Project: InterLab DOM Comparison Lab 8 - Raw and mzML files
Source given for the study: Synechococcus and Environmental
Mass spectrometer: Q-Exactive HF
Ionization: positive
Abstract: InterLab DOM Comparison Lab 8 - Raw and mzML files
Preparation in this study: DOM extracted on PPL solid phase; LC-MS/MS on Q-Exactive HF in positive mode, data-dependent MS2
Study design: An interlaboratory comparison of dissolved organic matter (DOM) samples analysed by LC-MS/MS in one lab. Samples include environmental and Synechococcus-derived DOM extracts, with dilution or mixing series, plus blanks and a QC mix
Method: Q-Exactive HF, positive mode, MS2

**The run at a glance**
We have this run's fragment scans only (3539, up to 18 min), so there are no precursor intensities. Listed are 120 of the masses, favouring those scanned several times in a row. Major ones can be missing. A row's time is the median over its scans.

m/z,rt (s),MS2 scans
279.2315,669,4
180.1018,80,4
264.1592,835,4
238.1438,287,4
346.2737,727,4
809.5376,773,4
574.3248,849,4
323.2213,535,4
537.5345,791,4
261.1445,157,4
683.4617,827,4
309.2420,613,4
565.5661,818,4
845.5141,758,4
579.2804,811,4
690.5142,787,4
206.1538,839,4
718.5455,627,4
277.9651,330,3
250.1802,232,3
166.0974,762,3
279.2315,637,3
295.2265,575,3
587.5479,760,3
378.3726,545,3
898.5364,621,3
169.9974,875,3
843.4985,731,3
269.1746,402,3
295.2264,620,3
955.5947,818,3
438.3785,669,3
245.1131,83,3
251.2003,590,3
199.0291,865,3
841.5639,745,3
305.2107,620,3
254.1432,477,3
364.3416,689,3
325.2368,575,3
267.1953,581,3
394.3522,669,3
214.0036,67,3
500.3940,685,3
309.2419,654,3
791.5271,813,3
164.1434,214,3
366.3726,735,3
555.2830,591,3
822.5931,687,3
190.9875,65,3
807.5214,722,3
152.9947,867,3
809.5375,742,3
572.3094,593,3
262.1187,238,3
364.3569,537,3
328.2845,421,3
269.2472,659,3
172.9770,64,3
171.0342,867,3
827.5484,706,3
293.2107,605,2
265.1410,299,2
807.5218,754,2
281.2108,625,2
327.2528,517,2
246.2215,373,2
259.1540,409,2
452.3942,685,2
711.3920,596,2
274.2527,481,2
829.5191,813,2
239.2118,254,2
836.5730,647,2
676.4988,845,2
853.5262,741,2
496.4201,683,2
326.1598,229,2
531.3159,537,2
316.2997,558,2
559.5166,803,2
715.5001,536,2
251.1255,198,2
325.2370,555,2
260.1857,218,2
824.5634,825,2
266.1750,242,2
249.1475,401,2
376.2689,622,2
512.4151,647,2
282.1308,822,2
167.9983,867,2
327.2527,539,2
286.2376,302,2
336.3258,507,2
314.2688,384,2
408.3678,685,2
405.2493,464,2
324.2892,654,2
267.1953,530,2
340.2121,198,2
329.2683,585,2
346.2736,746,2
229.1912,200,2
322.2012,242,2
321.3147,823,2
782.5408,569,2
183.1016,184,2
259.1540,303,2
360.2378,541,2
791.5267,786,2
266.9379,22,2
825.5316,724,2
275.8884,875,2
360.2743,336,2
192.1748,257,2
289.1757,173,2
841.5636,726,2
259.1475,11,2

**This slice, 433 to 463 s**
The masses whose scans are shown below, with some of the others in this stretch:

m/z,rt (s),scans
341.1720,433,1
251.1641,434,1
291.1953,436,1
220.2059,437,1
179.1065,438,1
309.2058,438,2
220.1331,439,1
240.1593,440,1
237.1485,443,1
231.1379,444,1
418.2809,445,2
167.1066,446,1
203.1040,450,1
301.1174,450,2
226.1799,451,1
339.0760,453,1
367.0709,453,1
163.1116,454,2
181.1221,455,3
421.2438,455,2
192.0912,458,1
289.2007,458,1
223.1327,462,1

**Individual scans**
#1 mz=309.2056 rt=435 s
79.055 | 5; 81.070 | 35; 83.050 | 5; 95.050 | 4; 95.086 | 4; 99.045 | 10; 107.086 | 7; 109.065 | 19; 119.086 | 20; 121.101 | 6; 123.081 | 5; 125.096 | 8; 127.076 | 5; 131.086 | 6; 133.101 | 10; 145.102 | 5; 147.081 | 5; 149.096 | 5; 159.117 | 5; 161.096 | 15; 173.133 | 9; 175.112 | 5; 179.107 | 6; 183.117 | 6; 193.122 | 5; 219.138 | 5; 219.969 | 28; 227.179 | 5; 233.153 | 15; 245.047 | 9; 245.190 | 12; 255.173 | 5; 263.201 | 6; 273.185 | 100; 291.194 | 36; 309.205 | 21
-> Composition C18H29O4+; not identified further. Confidence 1.00.
Peak formulas, by exact mass:
m/z 309.205 C18H29O4+ (precursor)
m/z 273.185 C18H25O2+ loss of 2 H2O
m/z 263.201 C17H27O2+ loss of CH2O2
m/z 245.190 C17H25O+ loss of CH2O2 + H2O
m/z 233.153 C15H21O2+ loss of C3H8O2
m/z 227.179 C17H23+
m/z 219.138 C14H19O2+ loss of C4H10O2
m/z 193.122 C12H17O2+
m/z 179.107 C11H15O2+
m/z 175.112 C12H15O+
m/z 173.133 C13H17+
m/z 161.096 C11H13O+
m/z 159.117 C12H15+
m/z 149.096 C10H13O+
m/z 147.081 C10H11O+
m/z 145.102 C11H13+
m/z 133.101 C10H13+
m/z 131.086 C10H11+
m/z 127.076 C7H11O2+
m/z 125.096 C8H13O+
m/z 123.081 C8H11O+
m/z 121.101 C9H13+
m/z 119.086 C9H11+
m/z 109.065 C7H9O+
m/z 107.086 C8H11+
m/z 99.045 C5H7O2+
m/z 95.086 C7H11+
m/z 95.050 C6H7O+
m/z 83.050 C5H7O+
m/z 81.070 C6H9+
m/z 79.055 C6H7+

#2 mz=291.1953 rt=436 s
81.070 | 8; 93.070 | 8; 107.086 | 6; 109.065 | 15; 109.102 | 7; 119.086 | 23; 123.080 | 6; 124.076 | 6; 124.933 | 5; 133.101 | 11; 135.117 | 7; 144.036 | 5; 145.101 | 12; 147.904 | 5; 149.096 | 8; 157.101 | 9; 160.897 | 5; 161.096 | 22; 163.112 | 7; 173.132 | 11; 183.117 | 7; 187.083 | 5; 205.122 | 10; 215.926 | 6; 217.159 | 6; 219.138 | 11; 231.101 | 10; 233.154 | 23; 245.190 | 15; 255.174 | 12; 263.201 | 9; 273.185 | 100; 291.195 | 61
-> Composition C18H27O3+; not identified further. Confidence 1.00.
Peak formulas, by exact mass:
m/z 291.195 C18H27O3+ (precursor)
m/z 273.185 C18H25O2+ loss of H2O
m/z 263.201 C17H27O2+ loss of CO
m/z 255.174 C18H23O+ loss of 2 H2O
m/z 245.190 C17H25O+ loss of CH2O2
m/z 233.154 C15H21O2+ loss of C3H6O
m/z 219.138 C14H19O2+ loss of C4H8O
m/z 217.159 C15H21O+ loss of C3H6O2
m/z 205.122 C13H17O2+ loss of C5H10O
m/z 173.132 C13H17+
m/z 163.112 C11H15O+
m/z 161.096 C11H13O+
m/z 157.101 C12H13+
m/z 149.096 C10H13O+
m/z 145.101 C11H13+
m/z 135.117 C10H15+
m/z 133.101 C10H13+
m/z 123.080 C8H11O+
m/z 119.086 C9H11+
m/z 109.102 C8H13+
m/z 109.065 C7H9O+
m/z 107.086 C8H11+
m/z 93.070 C7H9+
m/z 81.070 C6H9+

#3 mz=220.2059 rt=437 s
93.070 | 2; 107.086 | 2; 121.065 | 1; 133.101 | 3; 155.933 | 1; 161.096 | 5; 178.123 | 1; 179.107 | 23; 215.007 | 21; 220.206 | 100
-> No confident match or formula.

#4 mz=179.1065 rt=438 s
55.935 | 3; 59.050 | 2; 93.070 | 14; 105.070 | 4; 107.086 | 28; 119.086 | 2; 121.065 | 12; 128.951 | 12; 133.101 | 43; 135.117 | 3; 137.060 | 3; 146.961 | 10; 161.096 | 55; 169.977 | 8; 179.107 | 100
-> Composition C11H15O2+; not identified further. Confidence 1.00.
Peak formulas, by exact mass:
m/z 179.107 C11H15O2+ (precursor)
m/z 161.096 C11H13O+ loss of H2O
m/z 137.060 C8H9O2+ loss of C3H6
m/z 135.117 C10H15+ loss of CO2
m/z 133.101 C10H13+ loss of CH2O2
m/z 121.065 C8H9O+ loss of C3H6O
m/z 119.086 C9H11+ loss of C2H4O2
m/z 107.086 C8H11+ loss of C3H4O2
m/z 105.070 C8H9+ loss of C3H6O2
m/z 93.070 C7H9+ loss of C4H6O2
m/z 59.050 C3H7O+

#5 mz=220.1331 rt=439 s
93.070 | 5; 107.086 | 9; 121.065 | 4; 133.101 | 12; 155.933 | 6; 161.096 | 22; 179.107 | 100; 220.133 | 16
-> Composition C13H18NO2+; not identified further. Confidence 0.99.
Peak formulas, by exact mass:
m/z 220.133 C13H18NO2+ (precursor)
m/z 179.107 C11H15O2+ loss of C2H3N
m/z 161.096 C11H13O+ loss of C2H5NO
m/z 133.101 C10H13+ loss of C3H5NO2
m/z 121.065 C8H9O+ loss of C5H9NO
m/z 107.086 C8H11+
m/z 93.070 C7H9+

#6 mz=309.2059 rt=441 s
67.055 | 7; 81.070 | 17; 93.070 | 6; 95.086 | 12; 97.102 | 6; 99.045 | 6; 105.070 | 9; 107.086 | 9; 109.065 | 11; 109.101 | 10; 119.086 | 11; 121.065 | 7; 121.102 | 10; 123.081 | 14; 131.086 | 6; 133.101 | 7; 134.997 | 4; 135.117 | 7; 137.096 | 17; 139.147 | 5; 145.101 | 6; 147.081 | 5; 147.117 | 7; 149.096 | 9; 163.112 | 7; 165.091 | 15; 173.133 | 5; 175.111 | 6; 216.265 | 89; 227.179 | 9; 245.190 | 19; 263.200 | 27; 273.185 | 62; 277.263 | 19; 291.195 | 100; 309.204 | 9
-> Composition C18H29O4+; not identified further. Confidence 1.00.
Peak formulas, by exact mass:
m/z 309.204 C18H29O4+ (precursor)
m/z 291.195 C18H27O3+ loss of H2O
m/z 273.185 C18H25O2+ loss of 2 H2O
m/z 263.200 C17H27O2+ loss of CH2O2
m/z 245.190 C17H25O+ loss of CH2O2 + H2O
m/z 227.179 C17H23+
m/z 175.111 C12H15O+
m/z 173.133 C13H17+
m/z 165.091 C10H13O2+
m/z 163.112 C11H15O+
m/z 149.096 C10H13O+
m/z 147.117 C11H15+
m/z 147.081 C10H11O+
m/z 145.101 C11H13+
m/z 137.096 C9H13O+
m/z 135.117 C10H15+
m/z 133.101 C10H13+
m/z 131.086 C10H11+
m/z 123.081 C8H11O+
m/z 121.102 C9H13+
m/z 121.065 C8H9O+
m/z 119.086 C9H11+
m/z 109.101 C8H13+
m/z 109.065 C7H9O+
m/z 107.086 C8H11+
m/z 105.070 C8H9+
m/z 99.045 C5H7O2+
m/z 97.102 C7H13+
m/z 95.086 C7H11+
m/z 93.070 C7H9+
m/z 81.070 C6H9+
m/z 67.055 C5H7+

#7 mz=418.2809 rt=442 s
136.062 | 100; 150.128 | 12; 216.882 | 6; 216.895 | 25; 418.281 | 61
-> Likely formula C22H35N5O3 ([M+H]+, ion C22H36N5O3+). Confidence 0.72.
Peak formulas, by exact mass:
m/z 418.281 C22H36N5O3+ (precursor)
m/z 150.128 C10H16N+
m/z 136.062 C5H6N5+

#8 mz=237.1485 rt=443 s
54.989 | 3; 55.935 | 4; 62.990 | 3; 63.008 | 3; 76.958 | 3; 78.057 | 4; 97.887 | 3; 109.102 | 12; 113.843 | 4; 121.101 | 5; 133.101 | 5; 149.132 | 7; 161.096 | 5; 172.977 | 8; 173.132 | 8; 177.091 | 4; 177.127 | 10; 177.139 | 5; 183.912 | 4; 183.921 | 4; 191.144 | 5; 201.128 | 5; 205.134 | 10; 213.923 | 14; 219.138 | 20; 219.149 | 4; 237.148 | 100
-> Composition C14H21O3+; not identified further. Confidence 0.99.
Peak formulas, by exact mass:
m/z 237.148 C14H21O3+ (precursor)
m/z 219.138 C14H19O2+ loss of H2O
m/z 201.128 C14H17O+ loss of 2 H2O
m/z 191.144 C13H19O+ loss of CH2O2
m/z 177.127 C12H17O+ loss of C2H4O2
m/z 177.091 C11H13O2+ loss of C3H8O
m/z 173.132 C13H17+ loss of CH2O2 + H2O
m/z 161.096 C11H13O+ loss of C3H8O2
m/z 149.132 C11H17+ loss of C3H4O3
m/z 133.101 C10H13+
m/z 121.101 C9H13+
m/z 109.102 C8H13+
m/z 63.008 CH3O3+

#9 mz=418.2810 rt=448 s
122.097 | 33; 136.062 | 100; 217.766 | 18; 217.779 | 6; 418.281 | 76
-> Likely formula C22H35N5O3 ([M+H]+, ion C22H36N5O3+). Confidence 0.91. Class: Imidazopyrimidines.
Possible structures for C22H35N5O3 [M+H]+ (probability):
O=C(O)CCCCCCCCCCCCCCCC(=O)Nc1ncnc2nc[nH]c12 (in silico): 0.15
CCCCCCCCCCCC(=O)Nc1ncnc2c1ncn2C1CCC(CO)O1: 0.05
something else: 0.80
Peak formulas, by exact mass:
m/z 418.281 C22H36N5O3+ (precursor)
m/z 136.062 C5H6N5+
m/z 122.097 C8H12N+

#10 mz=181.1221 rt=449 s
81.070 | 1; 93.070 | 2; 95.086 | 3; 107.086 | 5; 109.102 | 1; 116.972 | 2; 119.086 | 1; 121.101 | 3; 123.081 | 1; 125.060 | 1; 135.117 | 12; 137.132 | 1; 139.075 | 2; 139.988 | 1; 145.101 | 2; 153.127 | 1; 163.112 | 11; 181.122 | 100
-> [M+H]+, C11H16O2, CC1(C)CCCC2(C)OC(=O)C=C12, Dihydroactinidiolide [level 2] A positional isomer or stereoisomer could give the same spectrum. Compound class: Organoheterocyclic compounds / Benzofurans.
Peak formulas, by exact mass:
m/z 181.122 C11H17O2+ (precursor)
m/z 163.112 C11H15O+ loss of H2O
m/z 153.127 C10H17O+ loss of CO
m/z 145.101 C11H13+ loss of 2 H2O
m/z 139.075 C8H11O2+ loss of C3H6
m/z 137.132 C10H17+ loss of CO2
m/z 135.117 C10H15+ loss of CH2O2
m/z 125.060 C7H9O2+ loss of C4H8
m/z 123.081 C8H11O+ loss of C3H6O
m/z 121.101 C9H13+ loss of C2H4O2
m/z 119.086 C9H11+ loss of C2H6O2
m/z 109.102 C8H13+ loss of C3H4O2
m/z 107.086 C8H11+ loss of C3H6O2
m/z 95.086 C7H11+ loss of C4H6O2
m/z 93.070 C7H9+ loss of C4H8O2
m/z 81.070 C6H9+

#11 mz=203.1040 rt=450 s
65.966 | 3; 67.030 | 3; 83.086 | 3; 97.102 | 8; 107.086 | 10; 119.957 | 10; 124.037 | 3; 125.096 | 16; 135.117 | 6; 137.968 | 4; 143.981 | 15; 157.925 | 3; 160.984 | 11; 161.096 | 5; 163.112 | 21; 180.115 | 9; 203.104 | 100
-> Likely Dihydroactinidiolide, CC1(C)CCCC2(C)OC(=O)C=C12 (C11H16O2, [M+Na]+). Confidence 0.78. Class: Benzofurans. Another ion of the same compound would help confirm this.
Peak formulas, by exact mass:
m/z 203.104 C11H16NaO2+ (precursor)
m/z 180.115 C11H16O2+•
m/z 163.112 C11H15O+ loss of HNaO
m/z 161.096 C11H13O+
m/z 135.117 C10H15+ loss of CHNaO2
m/z 125.096 C8H13O+ loss of C3H3NaO
m/z 107.086 C8H11+ loss of C3H5NaO2
m/z 97.102 C7H13+
m/z 83.086 C6H11+

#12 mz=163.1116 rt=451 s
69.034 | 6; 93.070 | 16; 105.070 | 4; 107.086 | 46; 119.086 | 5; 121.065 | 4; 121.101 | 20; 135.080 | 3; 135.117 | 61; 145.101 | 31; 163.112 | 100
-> Comes out with scan 11, and together they fit one molecule, C11H16O2, as [M+Na]+ there and [M+H-H2O]+ here. So this ion is probably C11H15O+.
Peak formulas, by exact mass:
m/z 163.112 C11H15O+ (precursor)
m/z 145.101 C11H13+ loss of H2O
m/z 135.117 C10H15+ loss of CO
m/z 135.080 C9H11O+ loss of C2H4
m/z 121.101 C9H13+ loss of C2H2O
m/z 121.065 C8H9O+ loss of C3H6
m/z 119.086 C9H11+ loss of C2H4O
m/z 107.086 C8H11+ loss of C3H4O
m/z 105.070 C8H9+ loss of C3H6O
m/z 93.070 C7H9+ loss of C4H6O
m/z 69.034 C4H5O+ loss of C7H10

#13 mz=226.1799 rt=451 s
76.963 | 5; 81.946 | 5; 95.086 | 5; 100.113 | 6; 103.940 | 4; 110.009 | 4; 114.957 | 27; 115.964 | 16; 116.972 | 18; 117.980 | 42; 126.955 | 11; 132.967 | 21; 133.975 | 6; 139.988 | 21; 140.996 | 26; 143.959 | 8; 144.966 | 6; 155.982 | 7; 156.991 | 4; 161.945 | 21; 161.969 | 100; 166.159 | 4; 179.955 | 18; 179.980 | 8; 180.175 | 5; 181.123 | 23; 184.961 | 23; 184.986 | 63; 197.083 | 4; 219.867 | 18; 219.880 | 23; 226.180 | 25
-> Tentative composition C13H24NO2+. Much of the strong signal is not assigned to this ion.

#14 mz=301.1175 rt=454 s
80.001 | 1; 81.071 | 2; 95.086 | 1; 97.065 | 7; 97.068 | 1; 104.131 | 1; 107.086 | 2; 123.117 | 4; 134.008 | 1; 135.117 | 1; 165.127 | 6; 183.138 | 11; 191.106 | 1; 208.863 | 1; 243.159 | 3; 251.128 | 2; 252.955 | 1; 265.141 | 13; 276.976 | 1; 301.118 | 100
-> Likely formula C13H23ClO4 ([M+Na]+, ion C13H23ClNaO4+). Confidence 0.81.
Peak formulas, by exact mass:
m/z 301.118 C13H23ClNaO4+ (precursor)
m/z 265.141 C13H22NaO4+ loss of HCl
m/z 243.159 C13H23O4+ loss of ClNa
m/z 183.138 C11H19O2+
m/z 165.127 C11H17O+
m/z 135.117 C10H15+
m/z 123.117 C9H15+
m/z 107.086 C8H11+
m/z 97.065 C6H9O+
m/z 95.086 C7H11+
m/z 81.071 C6H9+

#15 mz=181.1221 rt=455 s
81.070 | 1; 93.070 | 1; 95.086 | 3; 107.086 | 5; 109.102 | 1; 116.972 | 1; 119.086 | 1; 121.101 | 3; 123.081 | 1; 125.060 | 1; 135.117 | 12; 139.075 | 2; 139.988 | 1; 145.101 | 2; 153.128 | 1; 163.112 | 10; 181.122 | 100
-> Dihydroactinidiolide, C11H16O2, [M+H]+, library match (level 2). SMILES CC1(C)CCCC2(C)OC(=O)C=C12 Regioisomers cannot be ruled out by MS2. Compound class: Organoheterocyclic compounds > Benzofurans.
Peak formulas, by exact mass:
m/z 181.122 C11H17O2+ (precursor)
m/z 163.112 C11H15O+ loss of H2O
m/z 153.128 C10H17O+ loss of CO
m/z 145.101 C11H13+ loss of 2 H2O
m/z 139.075 C8H11O2+ loss of C3H6
m/z 135.117 C10H15+ loss of CH2O2
m/z 125.060 C7H9O2+ loss of C4H8
m/z 123.081 C8H11O+ loss of C3H6O
m/z 121.101 C9H13+ loss of C2H4O2
m/z 119.086 C9H11+ loss of C2H6O2
m/z 109.102 C8H13+ loss of C3H4O2
m/z 107.086 C8H11+ loss of C3H6O2
m/z 95.086 C7H11+ loss of C4H6O2
m/z 93.070 C7H9+ loss of C4H8O2
m/z 81.070 C6H9+

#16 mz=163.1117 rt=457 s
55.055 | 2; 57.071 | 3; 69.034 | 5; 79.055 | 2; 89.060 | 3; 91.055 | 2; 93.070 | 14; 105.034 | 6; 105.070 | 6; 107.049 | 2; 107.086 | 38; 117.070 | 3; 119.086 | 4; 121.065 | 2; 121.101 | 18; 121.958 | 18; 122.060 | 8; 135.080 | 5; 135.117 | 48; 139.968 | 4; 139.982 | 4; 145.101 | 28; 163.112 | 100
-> Elutes with scan 11, and the two masses fit one molecule, C11H16O2, as [M+Na]+ there and [M+H-H2O]+ here. That would make the ion C11H15O+.
Peak formulas, by exact mass:
m/z 163.112 C11H15O+ (precursor)
m/z 145.101 C11H13+ loss of H2O
m/z 135.117 C10H15+ loss of CO
m/z 135.080 C9H11O+ loss of C2H4
m/z 121.101 C9H13+ loss of C2H2O
m/z 121.065 C8H9O+ loss of C3H6
m/z 119.086 C9H11+ loss of C2H4O
m/z 117.070 C9H9+ loss of C2H6O
m/z 107.086 C8H11+ loss of C3H4O
m/z 107.049 C7H7O+ loss of C4H8
m/z 105.070 C8H9+ loss of C3H6O
m/z 105.034 C7H5O+ loss of C4H10
m/z 93.070 C7H9+ loss of C4H6O
m/z 91.055 C7H7+ loss of C4H8O
m/z 79.055 C6H7+ loss of C5H8O
m/z 69.034 C4H5O+ loss of C7H10
m/z 57.071 C4H9+
m/z 55.055 C4H7+

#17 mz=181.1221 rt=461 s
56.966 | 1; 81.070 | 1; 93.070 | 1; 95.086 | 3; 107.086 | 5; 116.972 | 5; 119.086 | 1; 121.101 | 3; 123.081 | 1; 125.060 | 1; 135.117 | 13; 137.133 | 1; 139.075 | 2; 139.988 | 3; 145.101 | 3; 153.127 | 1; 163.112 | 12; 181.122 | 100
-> Dihydroactinidiolide, C11H16O2, [M+H]+, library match (level 2). SMILES C12(C)CCCC(C)(C)C1=CC(=O)O2 No standard was run, so an isomer is possible. Belongs to Organoheterocyclic compounds > Benzofurans.
Peak formulas, by exact mass:
m/z 181.122 C11H17O2+ (precursor)
m/z 163.112 C11H15O+ loss of H2O
m/z 153.127 C10H17O+ loss of CO
m/z 145.101 C11H13+ loss of 2 H2O
m/z 139.075 C8H11O2+ loss of C3H6
m/z 137.133 C10H17+ loss of CO2
m/z 135.117 C10H15+ loss of CH2O2
m/z 125.060 C7H9O2+ loss of C4H8
m/z 123.081 C8H11O+ loss of C3H6O
m/z 121.101 C9H13+ loss of C2H4O2
m/z 119.086 C9H11+ loss of C2H6O2
m/z 107.086 C8H11+ loss of C3H6O2
m/z 95.086 C7H11+ loss of C4H6O2
m/z 93.070 C7H9+ loss of C4H8O2
m/z 81.070 C6H9+

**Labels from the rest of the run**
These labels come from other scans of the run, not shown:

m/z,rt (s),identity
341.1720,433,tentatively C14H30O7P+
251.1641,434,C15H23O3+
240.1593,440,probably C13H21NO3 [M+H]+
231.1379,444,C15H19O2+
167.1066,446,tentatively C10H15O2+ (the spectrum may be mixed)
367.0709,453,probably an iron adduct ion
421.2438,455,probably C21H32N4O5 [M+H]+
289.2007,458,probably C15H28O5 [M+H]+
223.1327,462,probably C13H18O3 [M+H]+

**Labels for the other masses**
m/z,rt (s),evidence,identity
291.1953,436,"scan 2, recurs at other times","C18H27O3+ (perhaps background, or a peak's tail)"
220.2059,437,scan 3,unassigned
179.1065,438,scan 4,C11H15O2+
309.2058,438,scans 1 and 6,C18H29O4+
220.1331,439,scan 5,C13H18NO2+
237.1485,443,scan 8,C14H21O3+
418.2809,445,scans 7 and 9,probably C22H35N5O3 [M+H]+
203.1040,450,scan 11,"likely Dihydroactinidiolide, C11H16O2 [M+Na]+"
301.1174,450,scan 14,probably C13H23ClO4 [M+Na]+
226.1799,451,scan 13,tentatively C13H24NO2+ (the spectrum may be mixed)
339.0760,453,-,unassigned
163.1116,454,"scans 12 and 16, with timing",probably [M+H-H2O]+ of the molecule that gives 203.1040 (likely Dihydroactinidiolide)
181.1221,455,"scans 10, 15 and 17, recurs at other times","putatively Dihydroactinidiolide, C11H16O2 [M+H]+ (perhaps background, or a peak's tail)"
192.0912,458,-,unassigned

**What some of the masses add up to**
- At 450 s, 2 masses probably come from one molecule, likely Dihydroactinidiolide (C11H16O2): 203.1040 [M+Na]+ and 163.1116 [M+H-H2O]+.